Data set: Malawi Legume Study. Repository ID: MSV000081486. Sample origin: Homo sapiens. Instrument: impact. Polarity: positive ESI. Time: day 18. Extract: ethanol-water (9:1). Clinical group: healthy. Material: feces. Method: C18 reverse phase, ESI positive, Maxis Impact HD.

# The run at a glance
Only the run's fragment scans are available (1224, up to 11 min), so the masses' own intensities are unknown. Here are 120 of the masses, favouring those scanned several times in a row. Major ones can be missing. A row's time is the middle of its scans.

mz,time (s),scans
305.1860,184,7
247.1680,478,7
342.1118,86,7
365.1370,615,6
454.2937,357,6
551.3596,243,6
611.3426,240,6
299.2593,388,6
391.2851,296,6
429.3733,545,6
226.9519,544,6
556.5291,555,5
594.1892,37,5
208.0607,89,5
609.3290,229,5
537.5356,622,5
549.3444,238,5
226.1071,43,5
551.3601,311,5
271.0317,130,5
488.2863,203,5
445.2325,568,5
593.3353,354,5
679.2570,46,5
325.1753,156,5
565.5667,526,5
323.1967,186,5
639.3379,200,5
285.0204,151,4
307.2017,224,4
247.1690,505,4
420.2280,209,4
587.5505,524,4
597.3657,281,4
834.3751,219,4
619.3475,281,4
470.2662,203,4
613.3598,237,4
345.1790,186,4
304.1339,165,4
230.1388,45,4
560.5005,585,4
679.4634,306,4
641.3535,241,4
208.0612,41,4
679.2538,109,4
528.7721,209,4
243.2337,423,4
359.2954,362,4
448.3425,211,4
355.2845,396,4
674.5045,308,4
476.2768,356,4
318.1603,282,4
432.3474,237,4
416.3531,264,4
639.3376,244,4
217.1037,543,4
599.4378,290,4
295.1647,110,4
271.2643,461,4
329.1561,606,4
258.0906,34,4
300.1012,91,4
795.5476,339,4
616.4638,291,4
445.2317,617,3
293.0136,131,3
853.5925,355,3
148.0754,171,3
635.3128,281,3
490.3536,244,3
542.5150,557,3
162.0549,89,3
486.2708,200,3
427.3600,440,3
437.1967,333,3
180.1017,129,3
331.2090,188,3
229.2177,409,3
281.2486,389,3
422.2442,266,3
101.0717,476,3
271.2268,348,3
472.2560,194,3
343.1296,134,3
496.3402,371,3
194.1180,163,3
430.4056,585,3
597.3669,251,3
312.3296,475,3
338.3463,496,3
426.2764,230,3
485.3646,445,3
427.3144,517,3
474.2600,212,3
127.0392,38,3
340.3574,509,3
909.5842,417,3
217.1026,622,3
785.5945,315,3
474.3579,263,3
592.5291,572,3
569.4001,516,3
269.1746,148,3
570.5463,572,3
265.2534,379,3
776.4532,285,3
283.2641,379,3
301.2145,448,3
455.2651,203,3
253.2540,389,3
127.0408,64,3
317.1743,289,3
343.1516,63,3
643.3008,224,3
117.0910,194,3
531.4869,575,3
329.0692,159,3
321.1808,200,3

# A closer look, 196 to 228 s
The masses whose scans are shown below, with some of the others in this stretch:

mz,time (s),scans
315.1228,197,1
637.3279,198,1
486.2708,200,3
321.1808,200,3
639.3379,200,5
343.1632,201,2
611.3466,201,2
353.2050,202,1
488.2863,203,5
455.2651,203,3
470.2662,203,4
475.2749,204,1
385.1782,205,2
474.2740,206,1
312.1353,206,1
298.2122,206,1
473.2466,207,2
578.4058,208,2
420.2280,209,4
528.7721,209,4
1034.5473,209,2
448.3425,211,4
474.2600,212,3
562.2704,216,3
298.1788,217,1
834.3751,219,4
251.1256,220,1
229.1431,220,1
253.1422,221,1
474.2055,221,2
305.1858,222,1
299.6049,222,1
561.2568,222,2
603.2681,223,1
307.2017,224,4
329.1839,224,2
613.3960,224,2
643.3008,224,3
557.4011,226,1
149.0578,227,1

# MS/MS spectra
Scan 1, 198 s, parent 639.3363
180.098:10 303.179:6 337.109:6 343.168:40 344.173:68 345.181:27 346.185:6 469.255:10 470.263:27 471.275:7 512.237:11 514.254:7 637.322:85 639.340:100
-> Tentative composition C34H47N4O8+. A better scan would help confirm this.
Peak assignments: 639.340 C34H47N4O8+ (precursor); 514.254 C27H36N3O7+; 512.237 C27H34N3O7+; 470.263 C26H36N3O5+; 345.181 C19H25N2O4+; 343.168 C24H23O2+; 180.098 C5H14N3O4+

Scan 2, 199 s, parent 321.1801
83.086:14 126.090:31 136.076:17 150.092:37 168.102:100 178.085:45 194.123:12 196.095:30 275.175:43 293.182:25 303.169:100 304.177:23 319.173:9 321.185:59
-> Neutral losses: H2O to 303.169, CH2O2 to 275.175. Formula candidates: C17H25N2O4+ 0.87. If right, neutral C17H24N2O4, [M+H]+. Under C17H25N2O4+: peaks explained: 303.169 C17H23N2O3+, 275.175 C16H23N2O2+, 196.095 C10H14NO3+, 178.085 C10H12NO2+, 168.102 C9H14NO2+, 150.092 C9H12NO+, 136.076 C8H10NO+, 126.090 C7H12NO+, 83.086 C6H11+.

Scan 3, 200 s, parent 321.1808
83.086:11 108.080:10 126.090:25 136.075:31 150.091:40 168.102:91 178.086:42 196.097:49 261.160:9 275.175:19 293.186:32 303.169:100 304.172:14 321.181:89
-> C17H25N2O4+; most likely C17H24N2O4 as [M+H]+. No structure assigned.
Peak assignments: 321.181 C17H25N2O4+ (precursor); 303.169 C17H23N2O3+ (loss of H2O); 293.186 C16H25N2O3+ (loss of CO); 275.175 C16H23N2O2+ (loss of CH2O2); 261.160 C15H21N2O2+ (loss of C2H4O2); 196.097 C10H14NO3+; 178.086 C10H12NO2+; 168.102 C9H14NO2+; 150.091 C9H12NO+; 136.075 C8H10NO+; 126.090 C7H12NO+; 108.080 C7H10N+; 83.086 C6H11+

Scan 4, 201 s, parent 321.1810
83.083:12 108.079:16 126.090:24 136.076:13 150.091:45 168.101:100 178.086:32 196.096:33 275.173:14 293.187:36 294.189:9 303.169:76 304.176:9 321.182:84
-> C17H25N2O4+; most likely C17H24N2O4 as [M+H]+. No structure assigned.
Peak assignments: 321.182 C17H25N2O4+ (precursor); 303.169 C17H23N2O3+ (loss of H2O); 293.187 C16H25N2O3+ (loss of CO); 196.096 C10H14NO3+; 178.086 C10H12NO2+; 168.101 C9H14NO2+; 150.091 C9H12NO+; 136.076 C8H10NO+

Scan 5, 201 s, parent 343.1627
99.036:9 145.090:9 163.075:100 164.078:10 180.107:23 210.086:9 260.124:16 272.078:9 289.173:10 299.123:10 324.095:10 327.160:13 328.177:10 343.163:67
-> Elutes with scan 3, and together they fit one molecule, C17H24N2O4, as [M+H]+ there and [M+Na]+ here. From this scan alone: C19H23N2O4+; most likely C19H22N2O4 as [M+H]+. No structure assigned. A better scan would help confirm this.
Peak assignments: 343.163 C19H23N2O4+ (precursor); 163.075 C10H11O2+

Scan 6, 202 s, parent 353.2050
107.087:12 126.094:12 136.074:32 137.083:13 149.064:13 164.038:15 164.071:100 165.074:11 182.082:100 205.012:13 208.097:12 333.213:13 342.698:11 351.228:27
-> Tentative composition C18H29N2O5+. A better scan would help confirm this.
Peak assignments: 208.097 C11H14NO3+; 182.082 C9H12NO3+; 164.071 C9H10NO2+

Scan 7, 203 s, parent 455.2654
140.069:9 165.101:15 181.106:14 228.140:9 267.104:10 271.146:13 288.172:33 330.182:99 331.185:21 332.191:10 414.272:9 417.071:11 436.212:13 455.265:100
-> Tentative composition C25H35N4O4+. A better scan would help confirm this.
Peak assignments: 455.265 C25H35N4O4+ (precursor); 330.182 C18H24N3O3+; 271.146 C16H19N2O2+; 267.104 C17H15O3+

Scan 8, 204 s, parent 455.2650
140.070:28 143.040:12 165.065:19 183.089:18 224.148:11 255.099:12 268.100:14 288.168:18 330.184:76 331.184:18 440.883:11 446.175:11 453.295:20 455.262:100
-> Tentative composition C25H35N4O4+. A better scan would help confirm this.
Peak assignments: 455.262 C25H35N4O4+ (precursor); 330.184 C23H24NO+; 183.089 C7H11N4O2+; 165.065 C8H9N2O2+

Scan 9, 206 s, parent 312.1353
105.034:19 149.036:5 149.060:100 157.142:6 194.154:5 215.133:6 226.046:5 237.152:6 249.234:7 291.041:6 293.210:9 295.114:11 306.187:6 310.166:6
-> Tentative composition C17H18N3O3+.
Peak assignments: 149.060 C9H9O2+; 149.036 C7H5N2O2+; 105.034 C7H5O+

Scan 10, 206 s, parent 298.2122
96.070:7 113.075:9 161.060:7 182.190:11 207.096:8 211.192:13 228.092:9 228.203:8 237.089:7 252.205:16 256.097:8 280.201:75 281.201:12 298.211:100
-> Neutral losses: H2O to 280.201, CH2O2 to 252.205. Formula candidates: C15H28N3O3+ 0.69. If right, neutral C15H27N3O3, [M+H]+. Under C15H28N3O3+: peaks explained: 280.201 C15H26N3O2+, 182.190 C12H24N+, 161.060 C10H9O2+.

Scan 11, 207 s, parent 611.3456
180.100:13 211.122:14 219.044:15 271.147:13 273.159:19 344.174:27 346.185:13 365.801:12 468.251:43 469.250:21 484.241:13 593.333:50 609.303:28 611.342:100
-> C33H47N4O7+; most likely C33H46N4O7 as [M+H]+. No structure assigned. Class: Tetrapyrroles and derivatives. A better scan would help confirm this.
Peak assignments: 611.342 C33H47N4O7+ (precursor); 593.333 C33H45N4O6+ (loss of H2O); 484.241 C26H34N3O6+; 469.250 C30H33N2O3+; 346.185 C16H28NO7+; 273.159 C16H21N2O2+; 271.147 C21H19+; 211.122 C14H15N2+

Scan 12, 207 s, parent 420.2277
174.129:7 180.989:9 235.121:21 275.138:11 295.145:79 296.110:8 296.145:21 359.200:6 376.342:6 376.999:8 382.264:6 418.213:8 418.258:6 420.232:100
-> C25H30N3O3+; most likely C25H29N3O3 as [M+H]+. No structure assigned. A better scan would help confirm this.
Peak assignments: 420.232 C25H30N3O3+ (precursor); 295.145 C18H19N2O2+; 275.138 C15H19N2O3+; 235.121 C16H15N2+; 174.129 C12H16N+

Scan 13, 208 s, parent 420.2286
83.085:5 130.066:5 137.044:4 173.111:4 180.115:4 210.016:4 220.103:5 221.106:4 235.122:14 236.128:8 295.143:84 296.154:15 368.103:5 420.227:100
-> C25H30N3O3+; most likely C25H29N3O3 as [M+H]+. No structure assigned.
Peak assignments: 295.143 C18H19N2O2+; 236.128 C13H18NO3+; 235.122 C16H15N2+; 221.106 C15H13N2+; 130.066 C9H8N+; 83.085 C6H11+

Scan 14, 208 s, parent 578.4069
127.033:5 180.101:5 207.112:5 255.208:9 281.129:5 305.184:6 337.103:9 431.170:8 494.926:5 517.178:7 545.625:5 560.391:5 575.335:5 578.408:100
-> Tentative composition C33H56NO7+. A better scan would help confirm this.

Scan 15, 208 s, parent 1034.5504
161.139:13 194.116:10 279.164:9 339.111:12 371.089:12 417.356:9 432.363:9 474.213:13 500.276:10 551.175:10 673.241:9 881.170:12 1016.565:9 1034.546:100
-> Tomatine, CC1CCC2(NC1)OC1CC3C4CCC5CC(OC6OC(CO)C(OC7OC(CO)C(O)C(OC8OCC(O)C(O)C8O)C7OC7OC(CO)C(O)C(O)C7O)C(O)C6O)CCC5(C)C4CCC3(C)C1C2C or a close isomer (C50H83NO21, [M+H]+). Class: Steroids and steroid derivatives. A better scan would help confirm this.
Peak assignments: 1034.546 C50H84NO21+ (precursor); 474.213 C25H32NO8+; 432.363 C31H46N+; 417.356 C24H49O5+; 371.089 C23H15O5+
Candidates for C50H83NO21 [M+H]+, with the chance of each: Tomatine, CC1CCC2(NC1)OC1CC3C4CCC5CC(OC6OC(CO)C(OC7OC(CO)C(O)C(OC8OCC(O)C(O)C8O)C7OC7OC(CO)C(O)C(O)C7O)C(O)C6O)CCC5(C)C4CCC3(C)C1C2C: 43%; CC1CCC2(NC1)OC1CC3C4CCC5CC(OC6OC(CO)C(OC7OC(CO)C(OC8OCC(O)C(O)C8O)C(O)C7OC7OC(CO)C(O)C(O)C7O)C(O)C6O)CCC5(C)C4CCC3(C)C1C2C: 18%; CC1CCC2(NC1)OC1CC3C4CCC5CC(OC6OC(CO)C(OC7OC(CO)C(O)C(OC8OCC(O)C(O)C8O)C7O)C(O)C6OC6OC(CO)C(O)C(O)C6O)CCC5(C)C4CCC3(C)C1C2C: 12%; CC1CCC2(NC1)OC1CC3C4CCC5CC(OC6OC(CO)C(OC7OC(CO)C(O)C(O)C7OC7OC(CO)C(O)C(O)C7O)C(OC7OCC(O)C(O)C7O)C6O)CCC5(C)C4CCC3(C)C1C2C: 8%; CC1CCC2(NC1)OC1CC3C4CCC5CC(C6(OC7OC(CO)C(O)C(O)C7O)OC(CO)C(O)C(OC7OC(CO)C(O)C(O)C7O)C6OC6OCC(O)C(O)C6O)CCC5(C)C4CCC3(C)C1C2C: 3%; none of these: 16%

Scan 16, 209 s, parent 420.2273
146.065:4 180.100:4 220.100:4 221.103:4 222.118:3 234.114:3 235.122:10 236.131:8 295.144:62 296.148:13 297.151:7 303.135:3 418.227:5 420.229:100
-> Tentative composition C25H30N3O3+.
Peak assignments: 295.144 C18H19N2O2+; 235.122 C16H15N2+; 234.114 C13H16NO3+

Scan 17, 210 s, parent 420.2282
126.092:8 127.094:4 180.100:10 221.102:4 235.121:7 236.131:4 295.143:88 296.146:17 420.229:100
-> C25H30N3O3+; most likely C25H29N3O3 as [M+H]+. No structure assigned. A better scan would help confirm this.
Peak assignments: 420.229 C25H30N3O3+ (precursor); 295.143 C18H19N2O2+; 126.092 C7H12NO+

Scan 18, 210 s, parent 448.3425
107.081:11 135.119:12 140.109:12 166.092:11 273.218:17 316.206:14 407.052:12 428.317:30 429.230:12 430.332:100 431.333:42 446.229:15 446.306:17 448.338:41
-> Ion formula C27H46NO4+; adduct and structure open.

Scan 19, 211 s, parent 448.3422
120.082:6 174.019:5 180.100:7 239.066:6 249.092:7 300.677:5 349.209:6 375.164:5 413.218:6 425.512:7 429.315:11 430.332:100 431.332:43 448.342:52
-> Ion formula C27H46NO4+; adduct and structure open. Class: Steroids and steroid derivatives.
Peak assignments: 448.342 C27H46NO4+ (precursor); 430.332 C27H44NO3+ (loss of H2O); 120.082 C8H10N+

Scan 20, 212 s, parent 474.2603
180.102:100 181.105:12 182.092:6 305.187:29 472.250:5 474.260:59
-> Formula candidates: C25H36N3O6+ 0.16.

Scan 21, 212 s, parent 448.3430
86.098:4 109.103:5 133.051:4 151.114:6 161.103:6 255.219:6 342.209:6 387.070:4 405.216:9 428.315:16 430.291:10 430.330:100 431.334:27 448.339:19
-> Tentative composition C27H46NO4+. Class: Steroids and steroid derivatives.
Peak assignments: 448.339 C27H46NO4+ (precursor); 430.330 C27H44NO3+ (loss of H2O)

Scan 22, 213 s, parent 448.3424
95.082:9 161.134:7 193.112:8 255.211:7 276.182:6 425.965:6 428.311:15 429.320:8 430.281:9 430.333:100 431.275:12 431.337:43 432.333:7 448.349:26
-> Tentative composition C27H46NO4+.
Peak assignments: 430.333 C27H44NO3+ (loss of H2O); 255.211 C19H27+

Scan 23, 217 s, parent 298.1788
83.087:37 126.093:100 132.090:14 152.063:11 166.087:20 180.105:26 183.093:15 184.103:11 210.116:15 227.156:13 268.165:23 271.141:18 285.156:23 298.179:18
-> Tentative composition C19H24NO2+. A better scan would help confirm this.

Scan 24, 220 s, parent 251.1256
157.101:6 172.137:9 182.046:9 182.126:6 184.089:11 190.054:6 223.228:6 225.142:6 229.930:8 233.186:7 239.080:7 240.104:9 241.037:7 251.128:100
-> Tentative composition C12H20NaO4+. Another ion of the same compound would help confirm this.

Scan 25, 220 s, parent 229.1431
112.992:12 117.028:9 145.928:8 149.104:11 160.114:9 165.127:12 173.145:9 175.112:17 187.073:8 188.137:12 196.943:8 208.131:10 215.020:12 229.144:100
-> Tentative composition C12H21O4+.

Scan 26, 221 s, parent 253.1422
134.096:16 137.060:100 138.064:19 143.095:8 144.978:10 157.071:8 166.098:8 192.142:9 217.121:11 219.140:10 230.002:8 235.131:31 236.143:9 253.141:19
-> C14H21O4+; most likely C14H20O4 as [M+H]+. No structure assigned. A better scan would help confirm this.
Peak assignments: 253.141 C14H21O4+ (precursor); 217.121 C14H17O2+ (loss of 2 H2O); 137.060 C8H9O2+

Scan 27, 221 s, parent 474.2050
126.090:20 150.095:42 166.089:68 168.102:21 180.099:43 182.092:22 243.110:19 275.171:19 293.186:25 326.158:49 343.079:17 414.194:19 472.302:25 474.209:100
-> Formula candidates: C24H32N3O5S+ 0.11.

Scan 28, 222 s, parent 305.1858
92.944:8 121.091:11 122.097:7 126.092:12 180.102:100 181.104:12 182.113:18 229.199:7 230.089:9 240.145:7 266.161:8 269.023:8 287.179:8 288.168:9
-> Tentative composition C17H25N2O3+.
Peak assignments: 180.102 C10H14NO2+; 126.092 C7H12NO+; 122.097 C8H12N+

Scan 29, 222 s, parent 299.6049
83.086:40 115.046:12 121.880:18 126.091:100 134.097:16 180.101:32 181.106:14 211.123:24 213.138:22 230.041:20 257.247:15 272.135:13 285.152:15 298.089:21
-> By mass alone: 83.086 C6H11+.

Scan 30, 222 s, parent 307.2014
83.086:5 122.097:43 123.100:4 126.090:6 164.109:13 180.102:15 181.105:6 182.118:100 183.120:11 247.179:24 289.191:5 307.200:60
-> Tentative composition C17H27N2O3+.
Peak assignments: 307.200 C17H27N2O3+ (precursor); 289.191 C17H25N2O2+ (loss of H2O); 247.179 C15H23N2O+ (loss of C2H4O2); 182.118 C10H16NO2+; 180.102 C10H14NO2+; 126.090 C7H12NO+; 122.097 C8H12N+; 83.086 C6H11+

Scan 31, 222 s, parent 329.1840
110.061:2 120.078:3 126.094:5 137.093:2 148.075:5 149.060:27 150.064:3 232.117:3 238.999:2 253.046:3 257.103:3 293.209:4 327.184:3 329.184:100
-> Tentative composition C19H25N2O3+. A better scan would help confirm this.
Peak assignments: 329.184 C19H25N2O3+ (precursor); 149.060 C9H9O2+; 148.075 C9H10NO+; 137.093 C4H13N2O3+; 110.061 C6H8NO+

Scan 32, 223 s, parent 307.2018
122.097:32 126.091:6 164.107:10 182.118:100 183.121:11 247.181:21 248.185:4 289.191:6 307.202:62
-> Tentative composition C17H27N2O3+.
Peak assignments: 307.202 C17H27N2O3+ (precursor); 289.191 C17H25N2O2+ (loss of H2O); 247.181 C15H23N2O+ (loss of C2H4O2); 182.118 C10H16NO2+; 164.107 C10H14NO+; 126.091 C7H12NO+; 122.097 C8H12N+

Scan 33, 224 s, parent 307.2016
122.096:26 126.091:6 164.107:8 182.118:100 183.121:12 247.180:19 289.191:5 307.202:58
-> Tentative composition C17H27N2O3+.
Peak assignments: 307.202 C17H27N2O3+ (precursor); 289.191 C17H25N2O2+ (loss of H2O); 247.180 C15H23N2O+ (loss of C2H4O2); 182.118 C10H16NO2+; 164.107 C10H14NO+; 126.091 C7H12NO+; 122.096 C8H12N+

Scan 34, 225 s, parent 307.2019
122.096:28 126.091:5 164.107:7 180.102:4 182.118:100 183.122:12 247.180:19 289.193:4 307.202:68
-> Tentative composition C17H27N2O3+.
Peak assignments: 307.202 C17H27N2O3+ (precursor); 289.193 C17H25N2O2+ (loss of H2O); 247.180 C15H23N2O+ (loss of C2H4O2); 182.118 C10H16NO2+; 180.102 C10H14NO2+; 164.107 C10H14NO+; 126.091 C7H12NO+; 122.096 C8H12N+

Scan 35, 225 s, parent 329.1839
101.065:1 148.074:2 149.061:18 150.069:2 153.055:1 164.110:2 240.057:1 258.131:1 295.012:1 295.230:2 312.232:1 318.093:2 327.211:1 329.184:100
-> Tentative composition C19H25N2O3+. A better scan would help confirm this.
Peak assignments: 329.184 C19H25N2O3+ (precursor); 153.055 C8H9O3+; 149.061 C9H9O2+

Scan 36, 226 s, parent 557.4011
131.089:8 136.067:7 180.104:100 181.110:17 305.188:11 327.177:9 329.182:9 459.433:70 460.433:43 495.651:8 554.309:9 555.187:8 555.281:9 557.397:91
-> No annotation.

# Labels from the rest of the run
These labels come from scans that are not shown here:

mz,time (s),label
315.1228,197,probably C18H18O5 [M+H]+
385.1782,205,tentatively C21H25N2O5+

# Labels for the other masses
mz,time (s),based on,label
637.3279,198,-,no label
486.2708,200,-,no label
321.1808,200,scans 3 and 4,probably C17H24N2O4 [M+H]+
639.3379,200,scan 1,tentatively C34H47N4O8+
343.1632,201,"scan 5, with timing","probably C19H22N2O4 [M+H]+, though it may just be [M+Na]+ of the molecule that gives 321.1808 (C17H24N2O4)"
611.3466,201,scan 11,probably C33H46N4O7 [M+H]+
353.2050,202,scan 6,tentatively C18H29N2O5+
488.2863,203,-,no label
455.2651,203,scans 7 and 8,tentatively C25H35N4O4+
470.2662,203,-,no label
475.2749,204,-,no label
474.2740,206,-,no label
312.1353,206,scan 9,tentatively C17H18N3O3+
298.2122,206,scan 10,no label
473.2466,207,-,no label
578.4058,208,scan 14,tentatively C33H56NO7+
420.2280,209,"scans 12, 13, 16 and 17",probably C25H29N3O3 [M+H]+
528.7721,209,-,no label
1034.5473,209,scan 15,"likely Tomatine or an isomer, C50H83NO21 [M+H]+"
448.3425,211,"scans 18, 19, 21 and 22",probably C27H46NO4+
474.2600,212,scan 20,no label
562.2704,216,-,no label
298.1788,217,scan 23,tentatively C19H24NO2+
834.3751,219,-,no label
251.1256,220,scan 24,tentatively C12H20NaO4+
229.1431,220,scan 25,tentatively C12H21O4+
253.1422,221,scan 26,probably C14H20O4 [M+H]+
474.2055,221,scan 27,no label
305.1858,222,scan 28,tentatively C17H25N2O3+
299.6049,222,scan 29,no label
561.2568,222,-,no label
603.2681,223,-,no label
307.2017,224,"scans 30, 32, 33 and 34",tentatively C17H27N2O3+
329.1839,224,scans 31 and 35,tentatively C19H25N2O3+
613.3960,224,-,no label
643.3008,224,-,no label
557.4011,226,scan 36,no label
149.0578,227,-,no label